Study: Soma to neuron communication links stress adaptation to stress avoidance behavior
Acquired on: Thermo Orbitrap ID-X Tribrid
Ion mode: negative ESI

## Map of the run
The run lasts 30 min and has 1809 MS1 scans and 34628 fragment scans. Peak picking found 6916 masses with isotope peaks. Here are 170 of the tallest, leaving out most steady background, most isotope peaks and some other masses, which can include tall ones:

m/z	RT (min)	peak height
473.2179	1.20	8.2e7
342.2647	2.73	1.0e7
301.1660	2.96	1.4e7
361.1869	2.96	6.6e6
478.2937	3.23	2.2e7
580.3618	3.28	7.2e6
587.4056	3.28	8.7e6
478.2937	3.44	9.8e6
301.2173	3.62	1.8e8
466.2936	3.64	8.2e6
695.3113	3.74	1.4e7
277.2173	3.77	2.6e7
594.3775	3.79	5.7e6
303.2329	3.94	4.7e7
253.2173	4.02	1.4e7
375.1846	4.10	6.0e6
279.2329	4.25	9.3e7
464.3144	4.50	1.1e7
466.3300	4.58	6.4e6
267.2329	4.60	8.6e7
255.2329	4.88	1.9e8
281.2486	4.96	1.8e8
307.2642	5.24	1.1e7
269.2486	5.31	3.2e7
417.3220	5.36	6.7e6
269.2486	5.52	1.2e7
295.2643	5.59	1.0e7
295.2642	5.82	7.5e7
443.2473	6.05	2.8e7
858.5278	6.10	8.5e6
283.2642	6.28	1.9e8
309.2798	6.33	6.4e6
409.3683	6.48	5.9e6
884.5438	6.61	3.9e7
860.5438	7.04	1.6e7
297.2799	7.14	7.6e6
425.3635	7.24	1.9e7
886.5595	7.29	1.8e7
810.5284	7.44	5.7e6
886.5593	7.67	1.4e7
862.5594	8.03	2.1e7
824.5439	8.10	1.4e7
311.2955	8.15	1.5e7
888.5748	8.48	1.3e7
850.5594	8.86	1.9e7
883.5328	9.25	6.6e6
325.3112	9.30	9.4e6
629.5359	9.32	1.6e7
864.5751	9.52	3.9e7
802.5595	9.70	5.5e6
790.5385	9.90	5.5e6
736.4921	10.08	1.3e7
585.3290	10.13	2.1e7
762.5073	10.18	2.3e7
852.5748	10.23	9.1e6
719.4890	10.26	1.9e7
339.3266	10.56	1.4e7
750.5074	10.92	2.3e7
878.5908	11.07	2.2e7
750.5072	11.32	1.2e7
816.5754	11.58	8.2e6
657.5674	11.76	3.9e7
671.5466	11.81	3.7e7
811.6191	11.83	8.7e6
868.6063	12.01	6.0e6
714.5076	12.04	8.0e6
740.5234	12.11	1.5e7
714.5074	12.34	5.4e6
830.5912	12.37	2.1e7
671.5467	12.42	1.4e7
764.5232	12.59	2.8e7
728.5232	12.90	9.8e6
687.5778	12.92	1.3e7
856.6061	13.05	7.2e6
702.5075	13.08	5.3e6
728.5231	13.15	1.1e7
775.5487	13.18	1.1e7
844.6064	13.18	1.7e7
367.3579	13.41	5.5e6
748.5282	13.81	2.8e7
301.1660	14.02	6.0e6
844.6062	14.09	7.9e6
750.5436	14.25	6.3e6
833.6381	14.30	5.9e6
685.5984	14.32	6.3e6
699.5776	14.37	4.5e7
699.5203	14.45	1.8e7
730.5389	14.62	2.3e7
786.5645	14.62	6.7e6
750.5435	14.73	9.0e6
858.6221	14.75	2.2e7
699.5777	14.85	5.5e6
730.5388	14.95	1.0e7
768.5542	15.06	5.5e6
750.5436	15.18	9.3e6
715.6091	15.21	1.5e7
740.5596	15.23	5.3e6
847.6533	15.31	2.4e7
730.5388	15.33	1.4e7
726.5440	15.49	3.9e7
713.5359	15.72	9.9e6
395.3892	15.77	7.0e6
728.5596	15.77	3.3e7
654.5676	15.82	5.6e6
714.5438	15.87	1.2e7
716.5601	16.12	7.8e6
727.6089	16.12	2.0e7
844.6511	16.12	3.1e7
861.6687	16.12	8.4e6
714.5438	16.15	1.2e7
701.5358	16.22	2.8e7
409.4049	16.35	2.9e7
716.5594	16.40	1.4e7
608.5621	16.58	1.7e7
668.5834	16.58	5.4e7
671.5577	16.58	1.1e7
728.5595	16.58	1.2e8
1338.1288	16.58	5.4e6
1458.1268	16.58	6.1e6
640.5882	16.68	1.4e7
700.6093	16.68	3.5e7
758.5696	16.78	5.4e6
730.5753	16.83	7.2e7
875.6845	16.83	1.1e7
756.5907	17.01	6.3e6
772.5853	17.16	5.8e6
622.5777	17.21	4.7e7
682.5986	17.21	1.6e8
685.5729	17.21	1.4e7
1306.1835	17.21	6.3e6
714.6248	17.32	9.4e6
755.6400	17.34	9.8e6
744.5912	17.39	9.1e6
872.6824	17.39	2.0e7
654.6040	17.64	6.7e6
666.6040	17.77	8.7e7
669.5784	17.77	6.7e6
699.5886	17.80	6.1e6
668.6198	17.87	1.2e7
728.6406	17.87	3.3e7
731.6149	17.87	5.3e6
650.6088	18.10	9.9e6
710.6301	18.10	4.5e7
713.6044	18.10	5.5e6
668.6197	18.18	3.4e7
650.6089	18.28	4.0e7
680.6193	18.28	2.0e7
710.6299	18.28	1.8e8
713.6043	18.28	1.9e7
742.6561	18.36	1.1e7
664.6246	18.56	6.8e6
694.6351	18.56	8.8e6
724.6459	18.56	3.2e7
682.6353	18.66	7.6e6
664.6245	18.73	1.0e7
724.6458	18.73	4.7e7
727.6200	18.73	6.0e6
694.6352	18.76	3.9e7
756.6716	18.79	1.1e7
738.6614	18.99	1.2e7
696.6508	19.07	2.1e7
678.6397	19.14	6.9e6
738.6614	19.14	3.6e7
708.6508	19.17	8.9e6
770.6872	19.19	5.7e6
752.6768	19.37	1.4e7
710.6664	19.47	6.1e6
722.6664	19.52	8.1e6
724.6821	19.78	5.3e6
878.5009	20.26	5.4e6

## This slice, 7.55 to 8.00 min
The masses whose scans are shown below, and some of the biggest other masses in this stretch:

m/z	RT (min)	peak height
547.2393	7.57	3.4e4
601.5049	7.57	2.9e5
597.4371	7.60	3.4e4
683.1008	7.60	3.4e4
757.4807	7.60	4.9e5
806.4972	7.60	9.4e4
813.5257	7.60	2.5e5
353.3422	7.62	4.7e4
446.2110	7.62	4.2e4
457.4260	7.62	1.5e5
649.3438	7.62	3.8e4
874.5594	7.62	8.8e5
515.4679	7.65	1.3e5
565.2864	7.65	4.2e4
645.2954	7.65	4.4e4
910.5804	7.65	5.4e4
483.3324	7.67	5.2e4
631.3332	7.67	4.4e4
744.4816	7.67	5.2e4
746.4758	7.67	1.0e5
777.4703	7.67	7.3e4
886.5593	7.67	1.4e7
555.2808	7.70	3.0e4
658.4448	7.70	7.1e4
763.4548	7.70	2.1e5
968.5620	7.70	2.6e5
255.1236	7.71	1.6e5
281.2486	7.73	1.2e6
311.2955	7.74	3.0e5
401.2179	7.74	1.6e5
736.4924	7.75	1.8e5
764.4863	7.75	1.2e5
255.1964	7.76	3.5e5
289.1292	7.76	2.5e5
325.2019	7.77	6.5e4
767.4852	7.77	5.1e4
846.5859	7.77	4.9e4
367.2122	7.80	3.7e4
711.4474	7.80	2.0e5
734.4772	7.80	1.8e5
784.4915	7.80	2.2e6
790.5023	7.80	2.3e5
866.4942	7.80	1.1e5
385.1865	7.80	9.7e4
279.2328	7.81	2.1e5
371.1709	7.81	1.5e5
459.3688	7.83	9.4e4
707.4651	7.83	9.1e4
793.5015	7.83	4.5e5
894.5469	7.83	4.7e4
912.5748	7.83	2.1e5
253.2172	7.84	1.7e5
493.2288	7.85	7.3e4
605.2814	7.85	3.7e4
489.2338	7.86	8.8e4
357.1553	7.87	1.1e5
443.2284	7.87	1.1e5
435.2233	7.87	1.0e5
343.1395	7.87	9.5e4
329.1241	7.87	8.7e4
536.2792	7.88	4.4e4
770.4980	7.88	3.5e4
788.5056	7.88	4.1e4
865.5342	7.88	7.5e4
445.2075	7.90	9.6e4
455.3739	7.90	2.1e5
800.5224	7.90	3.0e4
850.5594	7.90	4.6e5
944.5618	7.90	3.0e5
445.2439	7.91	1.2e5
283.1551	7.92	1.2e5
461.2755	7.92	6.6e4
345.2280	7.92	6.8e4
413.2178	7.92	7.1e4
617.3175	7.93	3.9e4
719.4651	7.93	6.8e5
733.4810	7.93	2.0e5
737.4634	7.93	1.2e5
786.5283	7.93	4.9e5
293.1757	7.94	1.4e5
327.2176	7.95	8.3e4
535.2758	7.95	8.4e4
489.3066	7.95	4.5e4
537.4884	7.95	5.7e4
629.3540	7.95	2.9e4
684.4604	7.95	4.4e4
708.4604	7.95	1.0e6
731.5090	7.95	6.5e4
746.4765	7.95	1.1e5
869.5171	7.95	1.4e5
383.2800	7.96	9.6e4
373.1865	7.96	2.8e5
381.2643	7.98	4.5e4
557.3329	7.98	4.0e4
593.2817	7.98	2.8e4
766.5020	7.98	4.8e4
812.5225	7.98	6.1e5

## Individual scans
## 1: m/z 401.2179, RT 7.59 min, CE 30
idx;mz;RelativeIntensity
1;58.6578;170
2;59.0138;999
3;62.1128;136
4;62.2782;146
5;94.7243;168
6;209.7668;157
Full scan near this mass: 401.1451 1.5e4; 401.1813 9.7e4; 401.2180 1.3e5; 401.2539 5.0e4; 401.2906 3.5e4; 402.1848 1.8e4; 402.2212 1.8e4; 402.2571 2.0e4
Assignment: Composition C20H33O8-; not identified further. A better scan would help confirm this. The spectrum may be mixed.
Annotated peaks:
  59.0138 = C2H3O2-

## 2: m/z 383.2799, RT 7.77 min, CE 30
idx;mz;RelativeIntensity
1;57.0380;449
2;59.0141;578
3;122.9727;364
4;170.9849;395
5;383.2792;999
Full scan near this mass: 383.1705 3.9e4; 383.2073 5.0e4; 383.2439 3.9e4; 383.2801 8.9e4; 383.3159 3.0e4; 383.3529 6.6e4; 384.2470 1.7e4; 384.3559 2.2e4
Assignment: Composition C22H39O5-; not identified further. The spectrum may be mixed.

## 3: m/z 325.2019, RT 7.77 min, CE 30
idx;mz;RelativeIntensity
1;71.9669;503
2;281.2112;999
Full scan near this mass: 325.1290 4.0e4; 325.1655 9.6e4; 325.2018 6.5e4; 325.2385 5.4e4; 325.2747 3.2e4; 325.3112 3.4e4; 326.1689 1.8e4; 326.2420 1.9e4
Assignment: Ion formula probably C18H29O5-. This ion alone may not settle the call. The spectrum may be mixed.

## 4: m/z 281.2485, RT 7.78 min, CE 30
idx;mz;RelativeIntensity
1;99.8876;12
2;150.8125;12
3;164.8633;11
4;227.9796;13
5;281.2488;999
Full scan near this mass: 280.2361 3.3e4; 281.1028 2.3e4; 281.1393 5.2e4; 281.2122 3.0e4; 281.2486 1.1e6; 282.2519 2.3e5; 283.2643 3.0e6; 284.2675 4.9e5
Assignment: Ion formula probably C18H33O2-. May be an in-source fragment.

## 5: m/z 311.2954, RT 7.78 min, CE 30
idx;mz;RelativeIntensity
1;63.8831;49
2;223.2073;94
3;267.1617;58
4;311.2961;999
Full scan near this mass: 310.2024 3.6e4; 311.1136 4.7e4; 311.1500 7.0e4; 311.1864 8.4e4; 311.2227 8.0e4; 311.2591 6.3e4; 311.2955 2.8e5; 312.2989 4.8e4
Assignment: Composition C20H39O2-; not identified further. The spectrum may be mixed.

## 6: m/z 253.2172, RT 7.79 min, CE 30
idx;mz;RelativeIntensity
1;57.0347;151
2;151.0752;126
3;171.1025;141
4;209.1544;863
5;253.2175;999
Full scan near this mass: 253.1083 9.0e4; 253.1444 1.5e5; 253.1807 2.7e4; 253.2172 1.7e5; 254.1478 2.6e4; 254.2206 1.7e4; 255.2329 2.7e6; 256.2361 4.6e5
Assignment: Composition C16H29O2-; not identified further. May be an in-source fragment.
Annotated peaks:
  253.2175 = C16H29O2- (precursor)
  209.1544 = C13H21O2-
  57.0347 = C3H5O-

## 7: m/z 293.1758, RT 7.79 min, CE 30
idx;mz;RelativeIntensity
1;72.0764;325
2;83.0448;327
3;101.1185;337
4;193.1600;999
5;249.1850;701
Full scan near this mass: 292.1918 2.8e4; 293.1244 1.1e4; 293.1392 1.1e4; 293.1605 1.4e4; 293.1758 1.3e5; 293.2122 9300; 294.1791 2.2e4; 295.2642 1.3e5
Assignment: Composition C17H25O4-; not identified further.

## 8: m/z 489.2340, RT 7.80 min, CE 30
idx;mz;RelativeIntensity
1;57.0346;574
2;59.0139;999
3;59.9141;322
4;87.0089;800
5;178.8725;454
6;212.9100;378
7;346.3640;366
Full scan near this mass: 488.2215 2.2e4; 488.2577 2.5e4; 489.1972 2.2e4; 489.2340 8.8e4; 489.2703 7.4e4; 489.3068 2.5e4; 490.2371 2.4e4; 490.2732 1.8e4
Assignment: Ion formula probably C23H37O11-. A better scan would help confirm this. The spectrum may be mixed.
Annotated peaks:
  87.0089 = C3H3O3-
  59.0139 = C2H3O2-
  57.0346 = C3H5O-

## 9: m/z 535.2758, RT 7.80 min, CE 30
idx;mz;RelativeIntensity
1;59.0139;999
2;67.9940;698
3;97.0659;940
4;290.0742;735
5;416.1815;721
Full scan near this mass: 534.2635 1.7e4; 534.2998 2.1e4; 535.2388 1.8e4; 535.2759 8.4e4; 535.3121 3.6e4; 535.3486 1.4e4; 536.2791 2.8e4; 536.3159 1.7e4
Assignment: Ion formula probably C25H43O12-. This ion alone may not settle the call.

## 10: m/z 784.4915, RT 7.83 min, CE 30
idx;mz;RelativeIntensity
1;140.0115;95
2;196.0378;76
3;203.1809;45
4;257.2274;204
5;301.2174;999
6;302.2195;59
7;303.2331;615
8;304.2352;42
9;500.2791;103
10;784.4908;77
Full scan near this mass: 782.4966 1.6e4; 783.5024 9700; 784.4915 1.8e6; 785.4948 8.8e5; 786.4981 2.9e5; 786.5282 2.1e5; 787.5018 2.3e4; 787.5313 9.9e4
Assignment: PE 20:4_20:5, C45H72NO8P, [M-H]-; phosphatidylethanolamine by its class-specific fragments.
Annotated peaks:
  784.4908 = C45H71NO8P- (precursor)
  500.2791 = C25H43NO7P-
  303.2331 = C20H31O2-
  301.2174 = C20H29O2-
  257.2274 = C19H29-
  203.1809 = C15H23-
  196.0378 = C5H11NO5P-
  140.0115 = C2H7NO4P-

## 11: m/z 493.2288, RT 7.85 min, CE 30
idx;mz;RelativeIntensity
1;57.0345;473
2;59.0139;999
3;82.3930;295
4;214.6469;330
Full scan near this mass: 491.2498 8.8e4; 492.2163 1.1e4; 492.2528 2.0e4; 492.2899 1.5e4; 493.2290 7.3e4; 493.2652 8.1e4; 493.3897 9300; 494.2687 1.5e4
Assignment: Ion formula probably C22H37O12-. This ion alone may not settle the call. The spectrum may be mixed.
Annotated peaks:
  59.0139 = C2H3O2-
  57.0345 = C3H5O-

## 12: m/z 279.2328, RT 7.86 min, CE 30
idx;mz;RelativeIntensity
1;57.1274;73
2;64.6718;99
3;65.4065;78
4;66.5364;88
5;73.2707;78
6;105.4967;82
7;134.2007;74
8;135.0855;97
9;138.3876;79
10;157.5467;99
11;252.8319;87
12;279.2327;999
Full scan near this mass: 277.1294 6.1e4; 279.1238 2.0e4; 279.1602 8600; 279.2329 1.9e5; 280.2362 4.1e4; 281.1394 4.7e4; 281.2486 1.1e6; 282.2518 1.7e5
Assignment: Ion formula probably C18H31O2-. May be an in-source fragment.

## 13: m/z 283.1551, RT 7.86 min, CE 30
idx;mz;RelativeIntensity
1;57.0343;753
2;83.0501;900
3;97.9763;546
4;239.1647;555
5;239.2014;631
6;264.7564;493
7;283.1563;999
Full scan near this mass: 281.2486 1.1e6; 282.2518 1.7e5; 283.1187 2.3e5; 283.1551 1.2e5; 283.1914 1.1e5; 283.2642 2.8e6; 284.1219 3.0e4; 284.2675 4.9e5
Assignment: Composition C15H23O5-; not identified further. A better scan would help confirm this. The spectrum may be mixed.
Annotated peaks:
  283.1563 = C15H23O5- (precursor)
  239.1647 = C14H23O3-
  83.0501 = C5H7O-
  57.0343 = C3H5O-

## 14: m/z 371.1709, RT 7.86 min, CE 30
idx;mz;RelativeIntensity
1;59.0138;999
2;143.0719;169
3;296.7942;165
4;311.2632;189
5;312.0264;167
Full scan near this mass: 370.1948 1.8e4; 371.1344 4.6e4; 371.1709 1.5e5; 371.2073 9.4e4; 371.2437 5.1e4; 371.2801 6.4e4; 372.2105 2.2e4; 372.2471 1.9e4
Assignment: Ion formula probably C18H27O8-. The spectrum may be mixed.
Annotated peaks:
  143.0719 = C7H11O3-
  59.0138 = C2H3O2-

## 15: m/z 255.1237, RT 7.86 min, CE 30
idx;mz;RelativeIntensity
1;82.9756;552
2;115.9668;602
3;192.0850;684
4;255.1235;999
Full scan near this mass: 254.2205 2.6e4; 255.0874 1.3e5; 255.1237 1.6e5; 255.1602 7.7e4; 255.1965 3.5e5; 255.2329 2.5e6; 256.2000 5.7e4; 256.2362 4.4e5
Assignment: Ion formula probably C13H19O5-. A better scan would help confirm this. The spectrum may be mixed.

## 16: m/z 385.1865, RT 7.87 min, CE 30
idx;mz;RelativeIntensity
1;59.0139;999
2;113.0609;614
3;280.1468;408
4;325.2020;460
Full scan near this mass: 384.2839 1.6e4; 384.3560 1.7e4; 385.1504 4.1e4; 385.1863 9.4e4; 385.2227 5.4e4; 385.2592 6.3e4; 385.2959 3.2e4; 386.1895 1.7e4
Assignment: Ion formula probably C19H29O8-. The spectrum may be mixed.
Annotated peaks:
  113.0609 = C6H9O2-
  59.0139 = C2H3O2-

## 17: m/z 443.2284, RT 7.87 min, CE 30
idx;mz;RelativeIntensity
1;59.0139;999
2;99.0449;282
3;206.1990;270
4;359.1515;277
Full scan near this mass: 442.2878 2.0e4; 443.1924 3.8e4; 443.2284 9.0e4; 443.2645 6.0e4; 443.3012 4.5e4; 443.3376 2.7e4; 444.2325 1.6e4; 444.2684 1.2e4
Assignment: Ion formula probably C22H35O9-. This ion alone may not settle the call. The spectrum may be mixed.
Annotated peaks:
  99.0449 = C5H7O2-
  59.0139 = C2H3O2-

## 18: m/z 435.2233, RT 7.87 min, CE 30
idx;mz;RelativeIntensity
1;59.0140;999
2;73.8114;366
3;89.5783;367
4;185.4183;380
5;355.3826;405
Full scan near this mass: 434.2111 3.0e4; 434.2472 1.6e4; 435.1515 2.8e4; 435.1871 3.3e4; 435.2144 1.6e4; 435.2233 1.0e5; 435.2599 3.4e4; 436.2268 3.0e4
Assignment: Ion formula probably C20H35O10-. A better scan would help confirm this. The spectrum may be mixed.

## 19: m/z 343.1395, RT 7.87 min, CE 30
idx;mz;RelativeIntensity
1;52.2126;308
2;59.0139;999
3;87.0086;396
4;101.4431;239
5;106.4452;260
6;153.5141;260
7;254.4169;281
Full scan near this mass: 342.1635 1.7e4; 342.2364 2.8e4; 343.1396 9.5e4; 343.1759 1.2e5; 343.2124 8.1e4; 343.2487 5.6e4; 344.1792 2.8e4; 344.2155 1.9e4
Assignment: Composition C16H23O8-; not identified further. The spectrum may be mixed.
Annotated peaks:
  87.0086 = C3H3O3-
  59.0139 = C2H3O2-

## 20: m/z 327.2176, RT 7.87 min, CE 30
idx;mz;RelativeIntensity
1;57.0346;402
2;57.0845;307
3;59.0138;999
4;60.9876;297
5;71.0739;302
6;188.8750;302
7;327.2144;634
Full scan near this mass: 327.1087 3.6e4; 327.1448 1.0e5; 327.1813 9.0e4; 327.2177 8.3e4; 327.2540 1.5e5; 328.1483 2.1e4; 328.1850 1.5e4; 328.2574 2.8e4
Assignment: Ion formula probably C18H31O5-. The spectrum may be mixed.
Annotated peaks:
  327.2144 = C18H31O5- (precursor)
  59.0138 = C2H3O2-
  57.0346 = C3H5O-

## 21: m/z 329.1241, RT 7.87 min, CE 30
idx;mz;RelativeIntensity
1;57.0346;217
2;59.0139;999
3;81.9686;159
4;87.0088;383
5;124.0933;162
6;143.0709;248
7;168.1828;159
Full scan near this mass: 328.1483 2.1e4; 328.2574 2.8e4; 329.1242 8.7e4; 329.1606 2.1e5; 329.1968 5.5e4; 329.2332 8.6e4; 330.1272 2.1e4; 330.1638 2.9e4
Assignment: Ion formula probably C15H21O8-. A better scan would help confirm this. The spectrum may be mixed.
Annotated peaks:
  143.0709 = C7H11O3-
  87.0088 = C3H3O3-
  59.0139 = C2H3O2-
  57.0346 = C3H5O-

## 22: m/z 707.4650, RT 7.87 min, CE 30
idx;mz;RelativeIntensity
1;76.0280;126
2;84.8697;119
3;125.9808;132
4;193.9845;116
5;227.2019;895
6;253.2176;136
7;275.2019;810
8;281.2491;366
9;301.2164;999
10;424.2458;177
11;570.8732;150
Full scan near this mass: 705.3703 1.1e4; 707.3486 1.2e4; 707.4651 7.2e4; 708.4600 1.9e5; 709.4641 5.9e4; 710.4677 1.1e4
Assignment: Ion C40H68O8P-, likely [M-H]- of C40H69O8P; structure open. Class: Glycerophospholipids. A better scan would help confirm this.
Ranked candidates for C40H69O8P [M-H]-:
  CCC=CCC=CCC=CCC=CCC=CCCCC(=O)OC(COC(=O)CCCCCCCCCCCCCC)COP(=O)(O)OCC (10%)
  CCC=CCC=CCC=CCC=CCC=CCCCC(=O)OC(COC(=O)CCCCCCCCCCCCC)COP(=O)(O)OCCC (in silico) (8%)
  CCC=CCC=CCC=CCC=CCC=CCCCC(=O)OC(COC(=O)CCCCCCCCCCCCCCC)COP(=O)(O)OC (3%)
  CCC=CCC=CCC=CCC=CCCCCC(=O)OC(COC(=O)CCCCCCCC=CCCCCCCC)COP(=O)(O)OCC (3%)
  none of these (76%)
Annotated peaks:
  301.2164 = C20H29O2-
  281.2491 = C18H33O2-
  275.2019 = C18H27O2-
  253.2176 = C16H29O2-
  227.2019 = C14H27O2-

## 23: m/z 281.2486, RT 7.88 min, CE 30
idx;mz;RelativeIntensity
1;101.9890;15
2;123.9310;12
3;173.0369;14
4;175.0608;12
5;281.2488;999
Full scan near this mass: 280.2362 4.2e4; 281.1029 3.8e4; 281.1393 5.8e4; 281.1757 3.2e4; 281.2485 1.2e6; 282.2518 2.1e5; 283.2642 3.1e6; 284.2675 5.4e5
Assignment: Ion formula probably C18H33O2-. A better scan would help confirm this.

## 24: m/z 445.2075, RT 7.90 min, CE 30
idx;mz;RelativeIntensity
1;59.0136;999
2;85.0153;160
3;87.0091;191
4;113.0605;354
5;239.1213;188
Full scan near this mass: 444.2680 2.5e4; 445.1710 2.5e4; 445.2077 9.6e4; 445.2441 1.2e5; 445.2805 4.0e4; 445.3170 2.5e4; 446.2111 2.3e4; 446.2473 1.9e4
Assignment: Ion formula probably C21H33O10-. The spectrum may be mixed.
Annotated peaks:
  113.0605 = C6H9O2-
  87.0091 = C3H3O3-
  59.0136 = C2H3O2-

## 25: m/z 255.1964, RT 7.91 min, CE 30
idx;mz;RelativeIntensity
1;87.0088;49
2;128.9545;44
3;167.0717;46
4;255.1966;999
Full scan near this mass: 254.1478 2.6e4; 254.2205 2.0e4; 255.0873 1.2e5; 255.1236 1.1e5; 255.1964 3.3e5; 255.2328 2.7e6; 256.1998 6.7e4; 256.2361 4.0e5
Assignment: Ion formula probably C15H27O3-. The spectrum may be mixed.

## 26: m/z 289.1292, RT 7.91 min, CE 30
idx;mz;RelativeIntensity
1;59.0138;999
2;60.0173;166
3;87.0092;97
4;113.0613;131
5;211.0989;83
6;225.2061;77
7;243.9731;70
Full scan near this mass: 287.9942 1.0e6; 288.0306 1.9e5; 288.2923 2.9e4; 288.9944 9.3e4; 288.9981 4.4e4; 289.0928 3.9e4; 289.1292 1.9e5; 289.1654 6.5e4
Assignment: Ion formula probably C13H21O7-. The spectrum may be mixed.
Annotated peaks:
  113.0613 = C6H9O2-
  87.0092 = C3H3O3-
  59.0138 = C2H3O2-

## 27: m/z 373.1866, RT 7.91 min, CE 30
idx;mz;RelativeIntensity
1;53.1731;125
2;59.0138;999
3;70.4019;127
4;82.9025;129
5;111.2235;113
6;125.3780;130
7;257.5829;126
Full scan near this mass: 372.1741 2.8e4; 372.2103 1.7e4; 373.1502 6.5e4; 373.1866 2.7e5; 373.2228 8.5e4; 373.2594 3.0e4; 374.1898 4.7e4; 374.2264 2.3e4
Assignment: Composition C18H29O8-; not identified further. A better scan would help confirm this.
Annotated peaks:
  59.0138 = C2H3O2-

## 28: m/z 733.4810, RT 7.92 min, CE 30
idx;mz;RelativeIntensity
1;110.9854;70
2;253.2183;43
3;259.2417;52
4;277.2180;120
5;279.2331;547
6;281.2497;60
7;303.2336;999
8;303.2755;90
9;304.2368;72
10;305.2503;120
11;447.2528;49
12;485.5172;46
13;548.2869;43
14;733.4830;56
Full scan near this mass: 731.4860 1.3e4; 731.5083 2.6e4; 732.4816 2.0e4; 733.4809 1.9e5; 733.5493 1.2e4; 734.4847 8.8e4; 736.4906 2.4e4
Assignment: [M-H]- of C42H71O8P; a weak lead is CCC=CCC=CCC=CCC=CCCCCCCC(=O)OC(COC(=O)CCCCCCCC=CCC=CCCCCC)COP(=O)(O)OC or something close to it. Class: Glycerophospholipids.
Ranked candidates for C42H71O8P [M-H]-:
  CCC=CCC=CCC=CCC=CCCCCCCC(=O)OC(COC(=O)CCCCCCCC=CCC=CCCCCC)COP(=O)(O)OC (29%)
  CCC=CCC=CCC=CCC=CCCCCC(=O)OC(COC(=O)CCCCCCCCCC=CCC=CCCCCC)COP(=O)(O)OC (3%)
  none of these (68%)
Annotated peaks:
  733.4830 = C42H70O8P- (precursor)
  447.2528 = C22H40O7P-
  303.2336 = C20H31O2-
  279.2331 = C18H31O2-
  277.2180 = C18H29O2-
  253.2183 = C16H29O2-
  110.9854 = CH4O4P-

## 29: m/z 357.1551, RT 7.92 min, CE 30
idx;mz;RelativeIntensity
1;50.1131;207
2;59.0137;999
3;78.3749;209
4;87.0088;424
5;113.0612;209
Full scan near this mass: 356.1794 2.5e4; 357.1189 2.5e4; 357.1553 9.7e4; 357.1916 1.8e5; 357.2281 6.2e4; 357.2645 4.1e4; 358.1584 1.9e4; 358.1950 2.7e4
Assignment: Composition C17H25O8-; not identified further. The spectrum may be mixed.
Annotated peaks:
  113.0612 = C6H9O2-
  87.0088 = C3H3O3-
  59.0137 = C2H3O2-

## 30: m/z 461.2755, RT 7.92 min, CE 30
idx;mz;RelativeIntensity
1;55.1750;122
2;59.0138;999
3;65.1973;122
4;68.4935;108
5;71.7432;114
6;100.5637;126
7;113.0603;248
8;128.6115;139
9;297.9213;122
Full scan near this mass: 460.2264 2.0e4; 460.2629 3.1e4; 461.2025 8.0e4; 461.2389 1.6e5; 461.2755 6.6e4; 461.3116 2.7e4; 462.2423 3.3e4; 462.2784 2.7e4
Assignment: Ion formula probably C23H41O9-. This ion alone may not settle the call. The spectrum may be mixed.
Annotated peaks:
  113.0603 = C6H9O2-
  59.0138 = C2H3O2-

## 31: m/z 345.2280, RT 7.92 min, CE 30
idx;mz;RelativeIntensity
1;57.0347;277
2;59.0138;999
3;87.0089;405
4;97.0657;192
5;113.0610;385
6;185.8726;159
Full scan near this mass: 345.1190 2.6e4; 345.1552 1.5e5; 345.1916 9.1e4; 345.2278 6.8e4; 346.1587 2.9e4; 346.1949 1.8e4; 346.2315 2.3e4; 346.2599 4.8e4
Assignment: Ion formula probably C18H33O6-. The spectrum may be mixed.
Annotated peaks:
  113.0610 = C6H9O2-
  97.0657 = C6H9O-
  87.0089 = C3H3O3-
  59.0138 = C2H3O2-
  57.0347 = C3H5O-

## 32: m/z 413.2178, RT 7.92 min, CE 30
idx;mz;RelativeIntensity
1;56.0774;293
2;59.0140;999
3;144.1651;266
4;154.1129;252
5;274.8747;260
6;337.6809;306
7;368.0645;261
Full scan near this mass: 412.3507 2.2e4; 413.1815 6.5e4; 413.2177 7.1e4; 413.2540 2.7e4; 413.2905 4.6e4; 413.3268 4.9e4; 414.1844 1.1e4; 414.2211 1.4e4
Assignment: Ion formula probably C21H33O8-. A better scan would help confirm this. Much of the strong signal is not assigned to this ion. The spectrum may be mixed.

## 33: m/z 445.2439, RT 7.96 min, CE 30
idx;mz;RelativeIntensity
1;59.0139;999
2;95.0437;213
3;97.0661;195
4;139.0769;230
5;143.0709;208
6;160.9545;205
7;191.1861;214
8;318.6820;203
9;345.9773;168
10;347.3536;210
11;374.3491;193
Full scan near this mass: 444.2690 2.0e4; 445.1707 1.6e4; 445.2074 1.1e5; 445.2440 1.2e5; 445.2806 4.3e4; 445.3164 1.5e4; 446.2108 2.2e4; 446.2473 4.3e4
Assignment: Ion formula probably C22H37O9-. The spectrum may be mixed.
Annotated peaks:
  143.0709 = C7H11O3-
  139.0769 = C8H11O2-
  97.0661 = C6H9O-
  59.0139 = C2H3O2-

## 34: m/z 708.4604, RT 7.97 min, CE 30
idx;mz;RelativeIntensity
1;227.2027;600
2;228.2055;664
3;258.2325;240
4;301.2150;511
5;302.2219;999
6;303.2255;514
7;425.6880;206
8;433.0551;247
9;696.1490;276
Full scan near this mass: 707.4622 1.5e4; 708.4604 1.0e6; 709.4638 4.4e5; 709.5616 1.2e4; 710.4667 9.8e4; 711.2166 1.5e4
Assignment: Ion formula probably C39H67NO8P-. A better scan would help confirm this. Much of the strong signal is not assigned to this ion.

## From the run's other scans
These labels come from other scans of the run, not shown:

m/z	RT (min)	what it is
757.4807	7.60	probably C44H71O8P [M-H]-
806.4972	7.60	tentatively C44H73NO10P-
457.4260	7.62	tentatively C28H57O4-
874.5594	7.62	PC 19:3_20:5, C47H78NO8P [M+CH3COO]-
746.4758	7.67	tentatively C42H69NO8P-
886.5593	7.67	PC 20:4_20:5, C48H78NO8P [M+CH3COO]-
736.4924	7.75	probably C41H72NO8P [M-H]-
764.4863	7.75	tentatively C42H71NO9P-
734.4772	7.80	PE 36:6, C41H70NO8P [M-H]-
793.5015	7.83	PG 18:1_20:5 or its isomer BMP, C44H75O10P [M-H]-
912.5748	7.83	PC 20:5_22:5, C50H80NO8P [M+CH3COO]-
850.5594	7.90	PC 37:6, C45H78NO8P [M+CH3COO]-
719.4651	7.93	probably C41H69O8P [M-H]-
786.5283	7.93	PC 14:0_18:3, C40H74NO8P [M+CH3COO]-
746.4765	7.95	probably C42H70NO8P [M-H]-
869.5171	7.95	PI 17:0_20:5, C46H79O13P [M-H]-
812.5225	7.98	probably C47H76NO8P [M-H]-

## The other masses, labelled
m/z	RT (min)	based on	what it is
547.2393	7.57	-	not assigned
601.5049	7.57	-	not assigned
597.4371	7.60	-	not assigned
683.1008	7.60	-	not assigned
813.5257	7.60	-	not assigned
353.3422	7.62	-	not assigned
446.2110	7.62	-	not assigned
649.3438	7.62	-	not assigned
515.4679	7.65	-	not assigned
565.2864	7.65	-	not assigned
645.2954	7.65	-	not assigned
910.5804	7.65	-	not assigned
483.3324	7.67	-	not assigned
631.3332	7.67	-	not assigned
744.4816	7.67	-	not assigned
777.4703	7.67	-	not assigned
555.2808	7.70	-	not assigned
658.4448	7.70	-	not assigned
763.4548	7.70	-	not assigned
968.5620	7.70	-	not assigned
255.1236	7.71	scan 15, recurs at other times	tentatively C13H19O5- (the spectrum may be mixed) (perhaps background, or a peak's tail)
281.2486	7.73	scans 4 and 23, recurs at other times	tentatively C18H33O2- (perhaps background, or a peak's tail)
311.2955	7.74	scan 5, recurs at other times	probably C20H39O2- (the spectrum may be mixed) (perhaps background, or a peak's tail)
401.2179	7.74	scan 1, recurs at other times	probably C20H33O8- (the spectrum may be mixed) (perhaps background, or a peak's tail)
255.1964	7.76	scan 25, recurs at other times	tentatively C15H27O3- (the spectrum may be mixed) (perhaps background, or a peak's tail)
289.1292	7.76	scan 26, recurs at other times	tentatively C13H21O7- (the spectrum may be mixed) (perhaps background, or a peak's tail)
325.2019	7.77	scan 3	tentatively C18H29O5- (the spectrum may be mixed)
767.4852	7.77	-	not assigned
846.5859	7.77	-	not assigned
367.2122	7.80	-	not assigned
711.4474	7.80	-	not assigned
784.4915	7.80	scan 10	PE 20:4_20:5, C45H72NO8P [M-H]-
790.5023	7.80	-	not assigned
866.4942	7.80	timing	probably [M-H+CH3COONa]- of the molecule that gives 784.4915 (PE 20:4_20:5)
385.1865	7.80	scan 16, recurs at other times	tentatively C19H29O8- (the spectrum may be mixed) (perhaps background, or a peak's tail)
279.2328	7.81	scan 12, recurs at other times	tentatively C18H31O2- (perhaps background, or a peak's tail)
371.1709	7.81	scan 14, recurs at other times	tentatively C18H27O8- (the spectrum may be mixed) (perhaps background, or a peak's tail)
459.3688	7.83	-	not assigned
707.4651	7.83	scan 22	probably C40H69O8P [M-H]-
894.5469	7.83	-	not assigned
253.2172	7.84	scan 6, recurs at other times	C16H29O2- (perhaps background, or a peak's tail)
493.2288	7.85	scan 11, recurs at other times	tentatively C22H37O12- (the spectrum may be mixed) (perhaps background, or a peak's tail)
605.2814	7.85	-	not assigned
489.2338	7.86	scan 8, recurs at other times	tentatively C23H37O11- (the spectrum may be mixed) (perhaps background, or a peak's tail)
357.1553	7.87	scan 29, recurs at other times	C17H25O8- (the spectrum may be mixed) (perhaps background, or a peak's tail)
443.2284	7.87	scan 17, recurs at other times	tentatively C22H35O9- (the spectrum may be mixed) (perhaps background, or a peak's tail)
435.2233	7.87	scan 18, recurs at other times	tentatively C20H35O10- (the spectrum may be mixed) (perhaps background, or a peak's tail)
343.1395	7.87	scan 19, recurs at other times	C16H23O8- (the spectrum may be mixed) (perhaps background, or a peak's tail)
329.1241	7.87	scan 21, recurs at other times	tentatively C15H21O8- (the spectrum may be mixed) (perhaps background, or a peak's tail)
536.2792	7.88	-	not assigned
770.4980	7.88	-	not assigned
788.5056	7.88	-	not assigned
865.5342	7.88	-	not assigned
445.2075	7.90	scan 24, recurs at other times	tentatively C21H33O10- (the spectrum may be mixed) (perhaps background, or a peak's tail)
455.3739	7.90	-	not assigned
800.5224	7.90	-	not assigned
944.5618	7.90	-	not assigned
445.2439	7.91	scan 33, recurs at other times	tentatively C22H37O9- (the spectrum may be mixed) (perhaps background, or a peak's tail)
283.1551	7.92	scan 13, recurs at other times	probably C15H23O5- (the spectrum may be mixed) (perhaps background, or a peak's tail)
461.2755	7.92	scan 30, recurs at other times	tentatively C23H41O9- (the spectrum may be mixed) (perhaps background, or a peak's tail)
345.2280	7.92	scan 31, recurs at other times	tentatively C18H33O6- (the spectrum may be mixed) (perhaps background, or a peak's tail)
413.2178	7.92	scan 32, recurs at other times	tentatively C21H33O8- (the spectrum may be mixed) (perhaps background, or a peak's tail)
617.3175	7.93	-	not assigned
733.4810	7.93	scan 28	tentatively CCC=CCC=CCC=CCC=CCCCCCCC(=O)OC(COC(=O)CCCCCCCC=CCC=CCCCCC)COP(=O)(O)OC or an isomer, C42H71O8P [M-H]-
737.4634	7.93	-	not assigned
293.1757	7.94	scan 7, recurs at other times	probably C17H25O4- (perhaps background, or a peak's tail)
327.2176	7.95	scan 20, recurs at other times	tentatively C18H31O5- (the spectrum may be mixed) (perhaps background, or a peak's tail)
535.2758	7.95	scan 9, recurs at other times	tentatively C25H43O12- (perhaps background, or a peak's tail)
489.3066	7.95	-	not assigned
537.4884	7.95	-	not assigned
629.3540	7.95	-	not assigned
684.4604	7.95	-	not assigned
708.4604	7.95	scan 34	tentatively C39H67NO8P- (the spectrum may be mixed)
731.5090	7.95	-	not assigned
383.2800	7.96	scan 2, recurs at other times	probably C22H39O5- (the spectrum may be mixed) (perhaps background, or a peak's tail)
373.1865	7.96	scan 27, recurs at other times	probably C18H29O8- (perhaps background, or a peak's tail)
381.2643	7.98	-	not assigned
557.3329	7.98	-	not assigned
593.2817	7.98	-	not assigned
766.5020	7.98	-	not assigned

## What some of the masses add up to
- At 7.80 min, 2 masses probably come from one molecule, PE 20:4_20:5 (C45H72NO8P): 784.4915 [M-H]- and 866.4942 [M-H+CH3COONa]-.